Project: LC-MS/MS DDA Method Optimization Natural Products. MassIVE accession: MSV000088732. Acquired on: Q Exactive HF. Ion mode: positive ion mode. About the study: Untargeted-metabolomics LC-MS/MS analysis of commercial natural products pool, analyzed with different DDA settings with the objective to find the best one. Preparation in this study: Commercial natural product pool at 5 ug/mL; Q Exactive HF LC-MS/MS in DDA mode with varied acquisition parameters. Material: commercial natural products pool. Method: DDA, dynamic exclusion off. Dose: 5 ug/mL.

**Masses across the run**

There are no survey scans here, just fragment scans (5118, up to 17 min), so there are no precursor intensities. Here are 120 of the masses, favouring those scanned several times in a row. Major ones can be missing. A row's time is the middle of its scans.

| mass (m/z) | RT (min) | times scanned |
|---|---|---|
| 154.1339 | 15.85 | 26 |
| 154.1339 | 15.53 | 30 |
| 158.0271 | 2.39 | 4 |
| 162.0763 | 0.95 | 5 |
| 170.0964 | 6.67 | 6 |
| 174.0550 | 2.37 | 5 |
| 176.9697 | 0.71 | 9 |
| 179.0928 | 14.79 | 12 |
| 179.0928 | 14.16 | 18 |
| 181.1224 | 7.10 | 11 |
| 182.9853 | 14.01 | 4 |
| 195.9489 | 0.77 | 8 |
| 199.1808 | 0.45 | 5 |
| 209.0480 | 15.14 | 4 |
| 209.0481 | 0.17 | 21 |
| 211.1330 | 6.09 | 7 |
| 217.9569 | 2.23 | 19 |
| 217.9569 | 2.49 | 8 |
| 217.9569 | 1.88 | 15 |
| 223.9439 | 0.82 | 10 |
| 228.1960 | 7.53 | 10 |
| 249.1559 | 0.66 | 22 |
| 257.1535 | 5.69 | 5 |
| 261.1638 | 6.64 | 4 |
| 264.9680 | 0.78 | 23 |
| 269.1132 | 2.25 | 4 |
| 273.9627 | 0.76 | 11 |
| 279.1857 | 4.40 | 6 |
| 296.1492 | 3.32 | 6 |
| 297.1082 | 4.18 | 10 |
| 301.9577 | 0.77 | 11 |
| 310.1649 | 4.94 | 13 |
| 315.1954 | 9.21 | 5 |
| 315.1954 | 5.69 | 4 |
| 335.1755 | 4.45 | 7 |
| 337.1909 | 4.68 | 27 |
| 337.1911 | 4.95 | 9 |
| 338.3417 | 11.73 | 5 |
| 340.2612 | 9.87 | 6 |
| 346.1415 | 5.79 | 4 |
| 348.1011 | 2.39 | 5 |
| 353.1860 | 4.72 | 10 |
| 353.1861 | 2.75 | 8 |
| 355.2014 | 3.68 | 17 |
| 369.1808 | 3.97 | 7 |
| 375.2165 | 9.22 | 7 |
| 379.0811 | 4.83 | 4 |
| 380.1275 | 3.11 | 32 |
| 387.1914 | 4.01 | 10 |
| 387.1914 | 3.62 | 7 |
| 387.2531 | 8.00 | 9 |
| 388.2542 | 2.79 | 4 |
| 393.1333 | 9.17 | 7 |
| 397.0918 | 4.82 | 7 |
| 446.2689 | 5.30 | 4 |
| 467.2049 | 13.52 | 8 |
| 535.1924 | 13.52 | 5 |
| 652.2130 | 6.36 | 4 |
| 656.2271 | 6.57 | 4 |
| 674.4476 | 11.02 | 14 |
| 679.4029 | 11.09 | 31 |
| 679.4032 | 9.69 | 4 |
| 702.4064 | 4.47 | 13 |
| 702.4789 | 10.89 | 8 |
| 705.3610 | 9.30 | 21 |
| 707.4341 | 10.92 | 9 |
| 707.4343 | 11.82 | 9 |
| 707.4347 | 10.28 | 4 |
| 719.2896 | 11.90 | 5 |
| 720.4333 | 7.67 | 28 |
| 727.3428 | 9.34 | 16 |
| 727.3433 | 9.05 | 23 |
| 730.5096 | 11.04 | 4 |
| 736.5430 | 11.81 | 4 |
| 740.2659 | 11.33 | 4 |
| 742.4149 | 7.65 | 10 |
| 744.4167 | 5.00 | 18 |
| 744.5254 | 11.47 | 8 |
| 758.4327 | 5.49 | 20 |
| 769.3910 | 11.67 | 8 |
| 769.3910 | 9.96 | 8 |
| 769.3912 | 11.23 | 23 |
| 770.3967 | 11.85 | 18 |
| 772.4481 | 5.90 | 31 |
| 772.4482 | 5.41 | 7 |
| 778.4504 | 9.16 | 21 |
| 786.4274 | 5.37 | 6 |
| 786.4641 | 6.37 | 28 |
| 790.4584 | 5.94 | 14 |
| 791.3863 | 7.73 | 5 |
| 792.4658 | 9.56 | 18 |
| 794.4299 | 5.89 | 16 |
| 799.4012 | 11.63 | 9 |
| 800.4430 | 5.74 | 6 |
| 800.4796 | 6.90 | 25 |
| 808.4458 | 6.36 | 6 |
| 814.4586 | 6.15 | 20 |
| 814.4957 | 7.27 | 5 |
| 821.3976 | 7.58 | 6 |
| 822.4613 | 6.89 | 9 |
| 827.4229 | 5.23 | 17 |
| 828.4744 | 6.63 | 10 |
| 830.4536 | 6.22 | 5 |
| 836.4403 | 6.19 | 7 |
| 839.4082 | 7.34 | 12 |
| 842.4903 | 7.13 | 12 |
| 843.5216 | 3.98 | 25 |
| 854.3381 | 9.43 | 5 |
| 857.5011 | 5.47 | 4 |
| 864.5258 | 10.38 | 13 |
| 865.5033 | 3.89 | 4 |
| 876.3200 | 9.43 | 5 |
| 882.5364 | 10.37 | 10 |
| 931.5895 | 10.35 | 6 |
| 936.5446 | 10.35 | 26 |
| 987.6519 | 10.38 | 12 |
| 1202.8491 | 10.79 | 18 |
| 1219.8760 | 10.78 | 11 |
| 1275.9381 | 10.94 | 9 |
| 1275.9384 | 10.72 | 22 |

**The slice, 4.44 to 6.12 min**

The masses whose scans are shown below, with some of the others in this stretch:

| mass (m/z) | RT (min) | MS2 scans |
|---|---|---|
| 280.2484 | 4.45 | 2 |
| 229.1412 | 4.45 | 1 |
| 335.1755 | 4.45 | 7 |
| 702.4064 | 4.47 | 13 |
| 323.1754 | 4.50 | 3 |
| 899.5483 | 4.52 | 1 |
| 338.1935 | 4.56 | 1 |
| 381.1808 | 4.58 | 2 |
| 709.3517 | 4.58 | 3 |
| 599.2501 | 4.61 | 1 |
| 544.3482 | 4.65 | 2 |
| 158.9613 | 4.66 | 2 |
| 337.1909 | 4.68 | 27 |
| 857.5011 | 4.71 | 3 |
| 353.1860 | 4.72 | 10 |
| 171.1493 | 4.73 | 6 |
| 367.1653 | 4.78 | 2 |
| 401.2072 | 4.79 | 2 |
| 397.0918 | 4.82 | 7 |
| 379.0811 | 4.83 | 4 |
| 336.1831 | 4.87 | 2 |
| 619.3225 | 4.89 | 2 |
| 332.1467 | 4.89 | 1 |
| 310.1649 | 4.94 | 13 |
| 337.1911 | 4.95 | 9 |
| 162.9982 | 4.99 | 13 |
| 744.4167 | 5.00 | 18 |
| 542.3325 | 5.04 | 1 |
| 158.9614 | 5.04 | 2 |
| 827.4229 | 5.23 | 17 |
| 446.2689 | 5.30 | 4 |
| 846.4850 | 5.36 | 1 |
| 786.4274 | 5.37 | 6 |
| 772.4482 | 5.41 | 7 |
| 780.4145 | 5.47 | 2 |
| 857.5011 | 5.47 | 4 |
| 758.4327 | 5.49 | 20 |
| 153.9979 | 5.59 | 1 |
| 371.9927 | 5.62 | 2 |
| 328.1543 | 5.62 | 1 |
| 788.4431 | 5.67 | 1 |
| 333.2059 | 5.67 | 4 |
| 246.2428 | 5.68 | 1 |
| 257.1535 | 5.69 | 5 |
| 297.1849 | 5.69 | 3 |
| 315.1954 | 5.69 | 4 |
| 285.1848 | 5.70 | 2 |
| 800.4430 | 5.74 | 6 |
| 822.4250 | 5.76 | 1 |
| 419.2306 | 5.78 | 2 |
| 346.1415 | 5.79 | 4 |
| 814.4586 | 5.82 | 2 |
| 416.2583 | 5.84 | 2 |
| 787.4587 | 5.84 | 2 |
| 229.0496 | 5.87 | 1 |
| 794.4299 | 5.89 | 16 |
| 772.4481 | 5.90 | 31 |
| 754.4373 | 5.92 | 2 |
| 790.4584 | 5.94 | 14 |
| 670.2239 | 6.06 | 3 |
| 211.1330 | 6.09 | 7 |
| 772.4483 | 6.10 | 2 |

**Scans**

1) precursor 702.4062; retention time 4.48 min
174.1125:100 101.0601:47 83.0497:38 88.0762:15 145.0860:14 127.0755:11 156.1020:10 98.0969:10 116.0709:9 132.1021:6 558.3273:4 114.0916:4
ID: Peaks explained: 174.1125 C8H16NO3+, 101.0601 C5H9O2+. Likely Turimycin, COC1C(O)CC(=O)OC(C)CC=CC=CC(O)C(C)CC(CC=O)C1OC1OC(C)C(OC2CC(C)(O)C(O)C(C)O2)C(N(C)C)C1O (C35H59NO13, [M+H]+). Estimated probability 0.78. Class: Organooxygen compounds.
Structure candidates for C35H59NO13 [M+H]+, most likely first:
Turimycin, COC1C(O)CC(=O)OC(C)CC=CC=CC(O)C(C)CC(CC=O)C1OC1OC(C)C(OC2CC(C)(O)C(O)C(C)O2)C(N(C)C)C1O 0.78
none of these 0.22

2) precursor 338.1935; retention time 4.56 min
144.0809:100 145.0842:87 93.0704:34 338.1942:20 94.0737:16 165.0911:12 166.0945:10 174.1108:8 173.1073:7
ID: Ion formula C21H25N2O2+; adduct and structure open. Estimated probability 0.98. Class: Ibogan-type alkaloids. The selected precursor is its M+1 isotope peak.

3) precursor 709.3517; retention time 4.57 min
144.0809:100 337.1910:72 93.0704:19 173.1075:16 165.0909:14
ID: By mass alone: 173.1075 C11H13N2+, 144.0809 C10H10N+, 93.0704 C7H9+.

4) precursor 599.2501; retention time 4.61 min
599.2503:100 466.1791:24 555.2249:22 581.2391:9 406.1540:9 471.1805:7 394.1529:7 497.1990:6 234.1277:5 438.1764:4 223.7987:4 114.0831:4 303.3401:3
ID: Precursor loses H2O to 581.2391. Tentative formulas, best first: C33H35N4O7+ 0.33.

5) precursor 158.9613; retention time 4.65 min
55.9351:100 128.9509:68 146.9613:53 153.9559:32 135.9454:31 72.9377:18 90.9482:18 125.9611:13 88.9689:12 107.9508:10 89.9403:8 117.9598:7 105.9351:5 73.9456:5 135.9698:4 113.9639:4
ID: Likely salt cluster ion. Estimated probability 0.80.

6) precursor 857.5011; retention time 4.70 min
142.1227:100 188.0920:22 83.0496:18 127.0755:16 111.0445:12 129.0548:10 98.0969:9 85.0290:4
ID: Best ion formula, uncertain: C43H73N2O15+. Estimated probability 0.74. Class: Organooxygen compounds.

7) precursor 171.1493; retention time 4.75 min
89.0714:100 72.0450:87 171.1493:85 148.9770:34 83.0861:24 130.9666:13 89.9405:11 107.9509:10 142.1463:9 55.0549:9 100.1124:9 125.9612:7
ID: Assigned ions: 89.0714 C3H9N2O+, 83.0861 C6H11+, 72.0450 C3H6NO+. C9H19N2O+; most likely C9H18N2O as [M+H]+. No structure assigned. Estimated probability 0.88.
Structure candidates for C9H18N2O [M+H]+, most likely first:
3-Cyclohexyl-1,1-dimethylurea, CN(C)C(=O)NC1CCCCC1 0.49
none of these 0.51

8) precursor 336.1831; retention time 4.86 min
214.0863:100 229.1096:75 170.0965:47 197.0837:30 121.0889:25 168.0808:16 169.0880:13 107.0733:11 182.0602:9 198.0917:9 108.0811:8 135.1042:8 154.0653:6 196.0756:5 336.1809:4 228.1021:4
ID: By mass alone: 170.0965 C12H12N+, 108.0811 C7H10N+.

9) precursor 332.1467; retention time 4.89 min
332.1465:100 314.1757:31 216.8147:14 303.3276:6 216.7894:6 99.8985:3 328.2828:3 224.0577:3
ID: Ion formula C16H23NNaO5+; adduct and structure open. This ion alone may not settle the call.

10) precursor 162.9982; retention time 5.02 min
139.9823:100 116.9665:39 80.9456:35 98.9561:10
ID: Likely inorganic or metal-containing ion. Estimated probability 0.80.

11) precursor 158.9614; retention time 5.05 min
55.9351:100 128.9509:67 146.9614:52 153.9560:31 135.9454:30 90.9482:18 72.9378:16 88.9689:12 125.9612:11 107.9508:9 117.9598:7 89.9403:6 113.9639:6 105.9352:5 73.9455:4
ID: Likely salt cluster ion. Estimated probability 0.80.

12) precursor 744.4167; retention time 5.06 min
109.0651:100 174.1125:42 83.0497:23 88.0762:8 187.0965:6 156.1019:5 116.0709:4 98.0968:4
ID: Tentatively Leucomycin A9, COC1C(O)CC(=O)OC(C)CC=CC=CC(O)C(C)CC(CC=O)C1OC1OC(C)C(OC2CC(C)(O)C(OC(C)=O)C(C)O2)C(N(C)C)C1O (C37H61NO14, [M+H]+). Estimated probability 0.69. Class: Organooxygen compounds.
Structure candidates for C37H61NO14 [M+H]+, most likely first:
Leucomycin A9, COC1C(O)CC(=O)OC(C)CC=CC=CC(O)C(C)CC(CC=O)C1OC1OC(C)C(OC2CC(C)(O)C(OC(C)=O)C(C)O2)C(N(C)C)C1O 0.69
COC1C(OC(C)=O)CC(=O)OC(C)CC=CC=CC(O)C(C)CC(CC=O)C1OC1OC(C)C(OC2CC(C)(O)C(O)C(C)O2)C(N(C)C)C1O 0.04
none of these 0.27

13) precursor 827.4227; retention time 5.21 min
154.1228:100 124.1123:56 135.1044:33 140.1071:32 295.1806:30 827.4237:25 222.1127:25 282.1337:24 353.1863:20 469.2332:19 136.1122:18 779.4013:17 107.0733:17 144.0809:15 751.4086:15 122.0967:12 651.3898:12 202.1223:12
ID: Precursor loses C6H8O6 to 651.3898. C46H59N4O10+; most likely C46H58N4O10 as [M+H]+. No structure assigned. Estimated probability 0.86.
Structure candidates for C46H58N4O10 [M+H]+, most likely first:
CCC1(O)CC2CN(CCc3c([nH]c4ccccc34)C(C(=O)OC)(c3cc4c(cc3OC)N(C)C3C(O)(C(=O)OC)C(OC(C)=O)C5(CC)C=CC[N+]6([O-])CCC43C56)C2)C1 0.10
CCC1(O)CC2CC(C(=O)OC)(c3cc4c(cc3OC)N(C)C3C(O)(C(=O)OC)C(OC(C)=O)C5(CC)C=CCN6CCC43C65)c3[nH]c4ccccc4c3CC[N+]([O-])(C2)C1 0.07
CCC1(O)CC2CN(CCc3c([nH]c4ccccc34)C(C(=O)OC)(c3cc4c(cc3OC)N(C)C3C(O)(C(=O)OC)C(OC(=O)CO)C5(CC)C=CCN6CCC43C65)C2)C1 0.07
none of these 0.76

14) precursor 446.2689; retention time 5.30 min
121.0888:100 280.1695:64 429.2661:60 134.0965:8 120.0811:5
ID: Peaks explained: 280.1695 C19H22NO+, 134.0965 C9H12N+, 120.0811 C8H10N+. Tentatively CN(C)c1ccc(C2CC3(C)C(CCC3(O)C#CCO)C3CCC4=CC(=O)CCC4=C23)cc1 or a related isomer (C29H35NO3, [M+H]+). Estimated probability 0.50.
Structure candidates for C29H35NO3 [M+H]+, most likely first:
CN(C)c1ccc(C2CC3(C)C(CCC3(O)C#CCO)C3CCC4=CC(=O)CCC4=C23)cc1 0.16
CC#CC1(O)CCC2C3CCC4=CC(=O)CCC4=C3C(c3ccc([N+](C)(C)[O-])cc3)CC21C 0.13
CC#CC1(O)CCC2C3CCC4=CC(=O)CCC4=C3C(c3ccc(N(C)C)cc3)OCC21C 0.05
CC#CC1(O)OCCC2C3CCC4=CC(=O)CCC4=C3C(c3ccc(N(C)C)cc3)CC21C 0.03
CN(C)c1ccc(C2CC3(C)C(CCC34CCC(=O)O4)C3CCC4=CC(=O)CCC4=C23)cc1 0.03
none of these 0.60

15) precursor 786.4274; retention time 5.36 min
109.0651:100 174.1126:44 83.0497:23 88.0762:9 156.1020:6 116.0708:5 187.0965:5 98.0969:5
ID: Assigned ions: 174.1126 C8H16NO3+, 109.0651 C7H9O+, 83.0497 C5H7O+. C39H64NO15+; most likely C39H63NO15 as [M+H]+. No structure assigned. Estimated probability 1.00. Class: Carboxylic acids and derivatives.

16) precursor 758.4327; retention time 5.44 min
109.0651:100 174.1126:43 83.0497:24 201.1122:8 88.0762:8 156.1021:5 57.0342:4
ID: Tentatively Leucomycin A7, CCC(=O)OC1C(C)OC(OC2C(C)OC(OC3C(CC=O)CC(C)C(O)C=CC=CCC(C)OC(=O)CC(O)C3OC)C(O)C2N(C)C)CC1(C)O (C38H63NO14, [M+H]+). Estimated probability 0.69.
Structure candidates for C38H63NO14 [M+H]+, most likely first:
Leucomycin A7, CCC(=O)OC1C(C)OC(OC2C(C)OC(OC3C(CC=O)CC(C)C(O)C=CC=CCC(C)OC(=O)CC(O)C3OC)C(O)C2N(C)C)CC1(C)O 0.69
none of these 0.31

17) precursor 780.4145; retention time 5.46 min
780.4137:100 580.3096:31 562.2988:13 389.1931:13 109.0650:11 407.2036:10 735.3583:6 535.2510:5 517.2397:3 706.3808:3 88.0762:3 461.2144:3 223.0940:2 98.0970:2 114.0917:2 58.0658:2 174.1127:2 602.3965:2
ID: Elutes with scan 16, and the two masses fit one molecule, C38H63NO14, as [M+H]+ there and [M+Na]+ here. Precursor loses C2H7N to 735.3583. Likely Leucomycin A7, CCC(=O)OC1C(C)OC(OC2C(C)OC(OC3C(CC=O)CC(C)C(O)C=CC=CCC(C)OC(=O)CC(O)C3OC)C(O)C2N(C)C)CC1(C)O (C38H63NO14, [M+Na]+). Estimated probability 0.71.
Structure candidates for C38H63NO14 [M+Na]+, most likely first:
Leucomycin A7, CCC(=O)OC1C(C)OC(OC2C(C)OC(OC3C(CC=O)CC(C)C(O)C=CC=CCC(C)OC(=O)CC(O)C3OC)C(O)C2N(C)C)CC1(C)O 0.71
none of these 0.29

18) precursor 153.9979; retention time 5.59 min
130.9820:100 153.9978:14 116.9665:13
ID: Likely inorganic or metal-containing ion. Estimated probability 0.80.

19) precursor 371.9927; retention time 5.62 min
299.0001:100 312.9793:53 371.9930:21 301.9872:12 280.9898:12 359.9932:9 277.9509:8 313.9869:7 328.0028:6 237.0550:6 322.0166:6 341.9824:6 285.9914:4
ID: Likely metal adduct ion. Estimated probability 0.53.

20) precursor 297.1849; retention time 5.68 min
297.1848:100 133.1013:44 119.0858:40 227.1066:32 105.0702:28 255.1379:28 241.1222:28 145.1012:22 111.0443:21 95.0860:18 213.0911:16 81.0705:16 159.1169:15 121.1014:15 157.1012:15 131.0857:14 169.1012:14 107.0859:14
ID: Ion formula C20H25O2+; adduct and structure open. Estimated probability 1.00.

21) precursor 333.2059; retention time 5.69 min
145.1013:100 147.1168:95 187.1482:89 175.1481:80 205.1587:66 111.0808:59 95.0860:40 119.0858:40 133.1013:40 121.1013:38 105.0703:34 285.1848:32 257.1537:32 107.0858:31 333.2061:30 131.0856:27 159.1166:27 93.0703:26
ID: Ion formula C20H29O4+; adduct and structure open. Estimated probability 1.00.

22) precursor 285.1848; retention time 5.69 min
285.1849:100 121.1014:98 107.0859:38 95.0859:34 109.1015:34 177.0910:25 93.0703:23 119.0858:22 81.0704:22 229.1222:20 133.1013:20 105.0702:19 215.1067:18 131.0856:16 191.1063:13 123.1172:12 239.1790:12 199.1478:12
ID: Assigned ions: 121.1014 C9H13+, 109.1015 C8H13+, 107.0859 C8H11+, 95.0859 C7H11+. Ion formula C19H25O2+; adduct and structure open. Estimated probability 1.00.

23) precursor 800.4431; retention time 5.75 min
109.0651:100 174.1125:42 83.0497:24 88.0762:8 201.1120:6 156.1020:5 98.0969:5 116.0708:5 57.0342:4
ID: Ion formula C40H66NO15+; adduct and structure open. Estimated probability 1.00. Class: Carboxylic acids and derivatives.

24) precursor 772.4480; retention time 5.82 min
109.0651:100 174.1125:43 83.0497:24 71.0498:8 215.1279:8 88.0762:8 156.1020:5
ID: Assigned ions: 174.1125 C8H16NO3+, 109.0651 C7H9O+, 83.0497 C5H7O+. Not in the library, but it fragments like Turimycin H-5 (COC1C(O)CC(=O)OC(C)CC=CC=CC(O)C(C)CC(CC=O)C1OC1OC(C)C(OC2CC(C)(O)C(OC(=O)CC(C)C)C(C)O2)C(N(C)C)C1O) offset by -14.0157 = -CH2. Likely C39H65NO14, observed as [M+H]+. Probably one CH2 fewer (demethylated form or lower homolog); the site is not known.

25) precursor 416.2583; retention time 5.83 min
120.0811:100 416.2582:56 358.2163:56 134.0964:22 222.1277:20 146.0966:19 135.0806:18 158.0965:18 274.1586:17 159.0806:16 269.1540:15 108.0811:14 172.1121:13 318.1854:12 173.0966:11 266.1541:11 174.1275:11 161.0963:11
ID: Ion formula C28H34NO2+; adduct and structure open. Estimated probability 1.00. Class: Steroids and steroid derivatives.

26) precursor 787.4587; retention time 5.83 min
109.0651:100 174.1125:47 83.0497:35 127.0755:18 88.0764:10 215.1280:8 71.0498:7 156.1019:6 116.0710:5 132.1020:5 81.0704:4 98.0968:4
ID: Assigned ions: 174.1125 C8H16NO3+, 127.0755 C7H11O2+, 109.0651 C7H9O+, 83.0497 C5H7O+. Ion formula C39H67N2O14+; adduct and structure open. Estimated probability 0.92.

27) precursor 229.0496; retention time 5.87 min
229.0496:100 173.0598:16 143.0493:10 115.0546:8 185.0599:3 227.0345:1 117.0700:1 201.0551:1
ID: Peaks explained: 201.0551 C12H9O3+, 185.0599 C12H9O2+, 173.0598 C11H9O2+, 143.0493 C10H7O+, 115.0546 C9H7+. C13H9O4+; most likely C13H8O4 as [M+H]+. No structure assigned. Estimated probability 0.86.
Structure candidates for C13H8O4 [M+H]+, most likely first:
7H-[2]benzofuro[5,6-g][1,3]benzodioxol-9-one, O=C1OCc2cc3ccc4c(c3cc21)OCO4 0.19
8H-[2]benzofuro[6,5-f][1,3]benzodioxol-6-one, O=C1OCc2cc3cc4c(cc3cc21)OCO4 0.10
benzo[f][1,3]benzodioxole-6,7-dicarbaldehyde, O=Cc1cc2cc3c(cc2cc1C=O)OCO3 0.06
4-methylpyrano[2,3-f]chromene-2,8-dione, Cc1cc(=O)oc2c1ccc1oc(=O)ccc12 0.05
none of these 0.60

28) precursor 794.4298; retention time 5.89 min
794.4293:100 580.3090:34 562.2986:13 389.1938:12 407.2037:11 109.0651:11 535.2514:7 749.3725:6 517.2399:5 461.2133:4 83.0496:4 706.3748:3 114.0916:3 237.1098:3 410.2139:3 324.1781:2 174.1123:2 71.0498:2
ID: Elutes with scan 24, and together they fit one molecule, C39H65NO14, as [M+H]+ there and [M+Na]+ here. So this ion is probably C39H65NNaO14+.
Structure candidates for C39H65NO14 [M+Na]+, most likely first:
Leucomycin A5, CCCC(=O)OC1C(C)OC(OC2C(C)OC(OC3C(CC=O)CC(C)C(O)C=CC=CCC(C)OC(=O)CC(O)C3OC)C(O)C2N(C)C)CC1(C)O 0.47
CCCC(=O)OC1(C)CC(OC2C(C)OC(OC3C(CC=O)CC(C)C(O)C=CC=CCC(C)OC(=O)CC(O)C3OC)C(O)C2N(C)C)OC(C)C1O 0.03
COC1C(O)CC(=O)OC(C)CC=CC=CC(O)C(C)CC(CC=O)C1OC1OC(C)C(OC2CC(C)(O)C(OC(=O)C(C)C)C(C)O2)C(N(C)C)C1O (in silico) 0.03
none of these 0.47

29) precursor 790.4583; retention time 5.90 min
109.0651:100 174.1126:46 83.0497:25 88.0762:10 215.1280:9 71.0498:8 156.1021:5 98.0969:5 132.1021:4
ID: Ion formula C39H68NO15+; adduct and structure open. Estimated probability 0.99. Class: Fatty Acyls.

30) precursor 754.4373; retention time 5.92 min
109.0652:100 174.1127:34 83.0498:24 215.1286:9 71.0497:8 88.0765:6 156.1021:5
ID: Comes out with scan 24, and the two masses fit one molecule, C39H65NO14, as [M+H]+ there and [M+H-H2O]+ here. That would make the ion C39H64NO13+.

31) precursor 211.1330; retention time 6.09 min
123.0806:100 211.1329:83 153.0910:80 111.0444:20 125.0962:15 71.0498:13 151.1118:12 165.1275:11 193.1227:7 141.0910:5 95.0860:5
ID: Ion formula C12H19O3+; adduct and structure open. Estimated probability 1.00.

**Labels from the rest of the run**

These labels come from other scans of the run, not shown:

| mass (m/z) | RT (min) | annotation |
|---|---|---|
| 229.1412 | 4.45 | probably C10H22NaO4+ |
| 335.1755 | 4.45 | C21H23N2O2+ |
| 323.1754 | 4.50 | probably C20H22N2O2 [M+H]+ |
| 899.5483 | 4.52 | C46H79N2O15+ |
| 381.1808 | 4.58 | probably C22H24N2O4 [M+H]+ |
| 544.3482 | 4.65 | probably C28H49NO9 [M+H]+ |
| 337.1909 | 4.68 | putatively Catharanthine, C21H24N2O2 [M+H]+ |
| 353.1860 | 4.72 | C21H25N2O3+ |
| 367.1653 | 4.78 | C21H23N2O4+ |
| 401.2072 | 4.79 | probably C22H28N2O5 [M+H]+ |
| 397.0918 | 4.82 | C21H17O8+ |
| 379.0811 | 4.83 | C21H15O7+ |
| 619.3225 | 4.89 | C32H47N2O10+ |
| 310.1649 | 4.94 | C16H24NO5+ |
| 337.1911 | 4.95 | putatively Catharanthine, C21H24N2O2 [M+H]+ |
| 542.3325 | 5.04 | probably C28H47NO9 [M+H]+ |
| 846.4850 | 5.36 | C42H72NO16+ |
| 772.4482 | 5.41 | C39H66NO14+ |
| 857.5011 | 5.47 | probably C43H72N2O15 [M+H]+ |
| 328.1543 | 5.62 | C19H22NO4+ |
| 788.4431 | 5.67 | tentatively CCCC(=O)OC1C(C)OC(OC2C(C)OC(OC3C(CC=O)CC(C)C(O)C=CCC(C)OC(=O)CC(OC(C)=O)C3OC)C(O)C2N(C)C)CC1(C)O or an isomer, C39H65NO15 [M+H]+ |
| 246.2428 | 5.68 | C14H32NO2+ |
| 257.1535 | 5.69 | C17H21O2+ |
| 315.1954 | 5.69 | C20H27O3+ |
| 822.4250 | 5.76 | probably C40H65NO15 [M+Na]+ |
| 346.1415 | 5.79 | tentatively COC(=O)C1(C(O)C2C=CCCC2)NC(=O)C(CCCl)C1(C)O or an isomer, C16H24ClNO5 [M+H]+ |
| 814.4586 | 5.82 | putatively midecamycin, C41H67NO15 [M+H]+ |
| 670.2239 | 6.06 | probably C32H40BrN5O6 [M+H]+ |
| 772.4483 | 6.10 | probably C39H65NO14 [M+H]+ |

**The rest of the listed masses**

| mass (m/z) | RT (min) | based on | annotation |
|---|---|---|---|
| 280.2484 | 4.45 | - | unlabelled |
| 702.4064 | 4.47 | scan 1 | likely Turimycin, C35H59NO13 [M+H]+ |
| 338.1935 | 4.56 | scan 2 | perhaps an isotope peak of C21H25N2O2+ |
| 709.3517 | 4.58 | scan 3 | unlabelled |
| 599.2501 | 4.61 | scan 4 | unlabelled |
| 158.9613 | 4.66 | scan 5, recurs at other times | probably a salt cluster ion (perhaps background, or a peak's tail) |
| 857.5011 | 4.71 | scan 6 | tentatively C43H73N2O15+ |
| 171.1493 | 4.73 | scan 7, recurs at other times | probably C9H18N2O [M+H]+ (perhaps background, or a peak's tail) |
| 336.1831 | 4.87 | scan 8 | unlabelled |
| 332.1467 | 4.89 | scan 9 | probably C16H23NNaO5+ |
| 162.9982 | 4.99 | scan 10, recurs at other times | probably an inorganic or metal-containing ion (perhaps background, or a peak's tail) |
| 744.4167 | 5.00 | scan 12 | tentatively Leucomycin A9, C37H61NO14 [M+H]+ |
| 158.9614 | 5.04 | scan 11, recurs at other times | probably a salt cluster ion (perhaps background, or a peak's tail) |
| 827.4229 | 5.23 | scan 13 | probably C46H58N4O10 [M+H]+ |
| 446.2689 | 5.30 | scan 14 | tentatively CN(C)c1ccc(C2CC3(C)C(CCC3(O)C#CCO)C3CCC4=CC(=O)CCC4=C23)cc1 or an isomer, C29H35NO3 [M+H]+ |
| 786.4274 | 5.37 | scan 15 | probably C39H63NO15 [M+H]+ |
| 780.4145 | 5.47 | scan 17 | likely Leucomycin A7, C38H63NO14 [M+Na]+ |
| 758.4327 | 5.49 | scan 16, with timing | probably [M+H]+ of the molecule that gives 780.4145 (likely Leucomycin A7) |
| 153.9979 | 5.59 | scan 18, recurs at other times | probably an inorganic or metal-containing ion (perhaps background, or a peak's tail) |
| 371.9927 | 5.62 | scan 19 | probably a metal adduct ion |
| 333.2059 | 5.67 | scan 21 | C20H29O4+ |
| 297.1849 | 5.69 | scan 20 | C20H25O2+ |
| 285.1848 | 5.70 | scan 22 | C19H25O2+ |
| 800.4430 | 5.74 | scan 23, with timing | probably [M+H]+ of the molecule that gives 822.4250 (C40H65NO15) |
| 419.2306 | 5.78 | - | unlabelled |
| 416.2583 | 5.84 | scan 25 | C28H34NO2+ |
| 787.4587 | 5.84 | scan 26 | C39H67N2O14+ |
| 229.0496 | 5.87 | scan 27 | probably C13H8O4 [M+H]+ |
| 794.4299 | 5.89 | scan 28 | probably C39H65NO14 [M+Na]+ |
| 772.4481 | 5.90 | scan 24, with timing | probably [M+H]+ of the molecule that gives 794.4299 (C39H65NO14) |
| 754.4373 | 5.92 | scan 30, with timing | probably [M+H-H2O]+ of the molecule that gives 794.4299 (C39H65NO14) |
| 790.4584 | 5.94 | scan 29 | C39H68NO15+ |
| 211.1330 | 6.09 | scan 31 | C12H19O3+ |

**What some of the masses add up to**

- At 5.47 min, 2 masses probably come from one molecule, likely Leucomycin A7 (C38H63NO14): 780.4145 [M+Na]+ and 758.4327 [M+H]+.
- At 5.76 min, 2 masses probably come from one molecule, C40H65NO15: 822.4250 [M+Na]+ and 800.4430 [M+H]+.
- At 5.89 min, 3 masses probably come from one molecule, C39H65NO14: 794.4299 [M+Na]+, 772.4481 [M+H]+ and 754.4373 [M+H-H2O]+.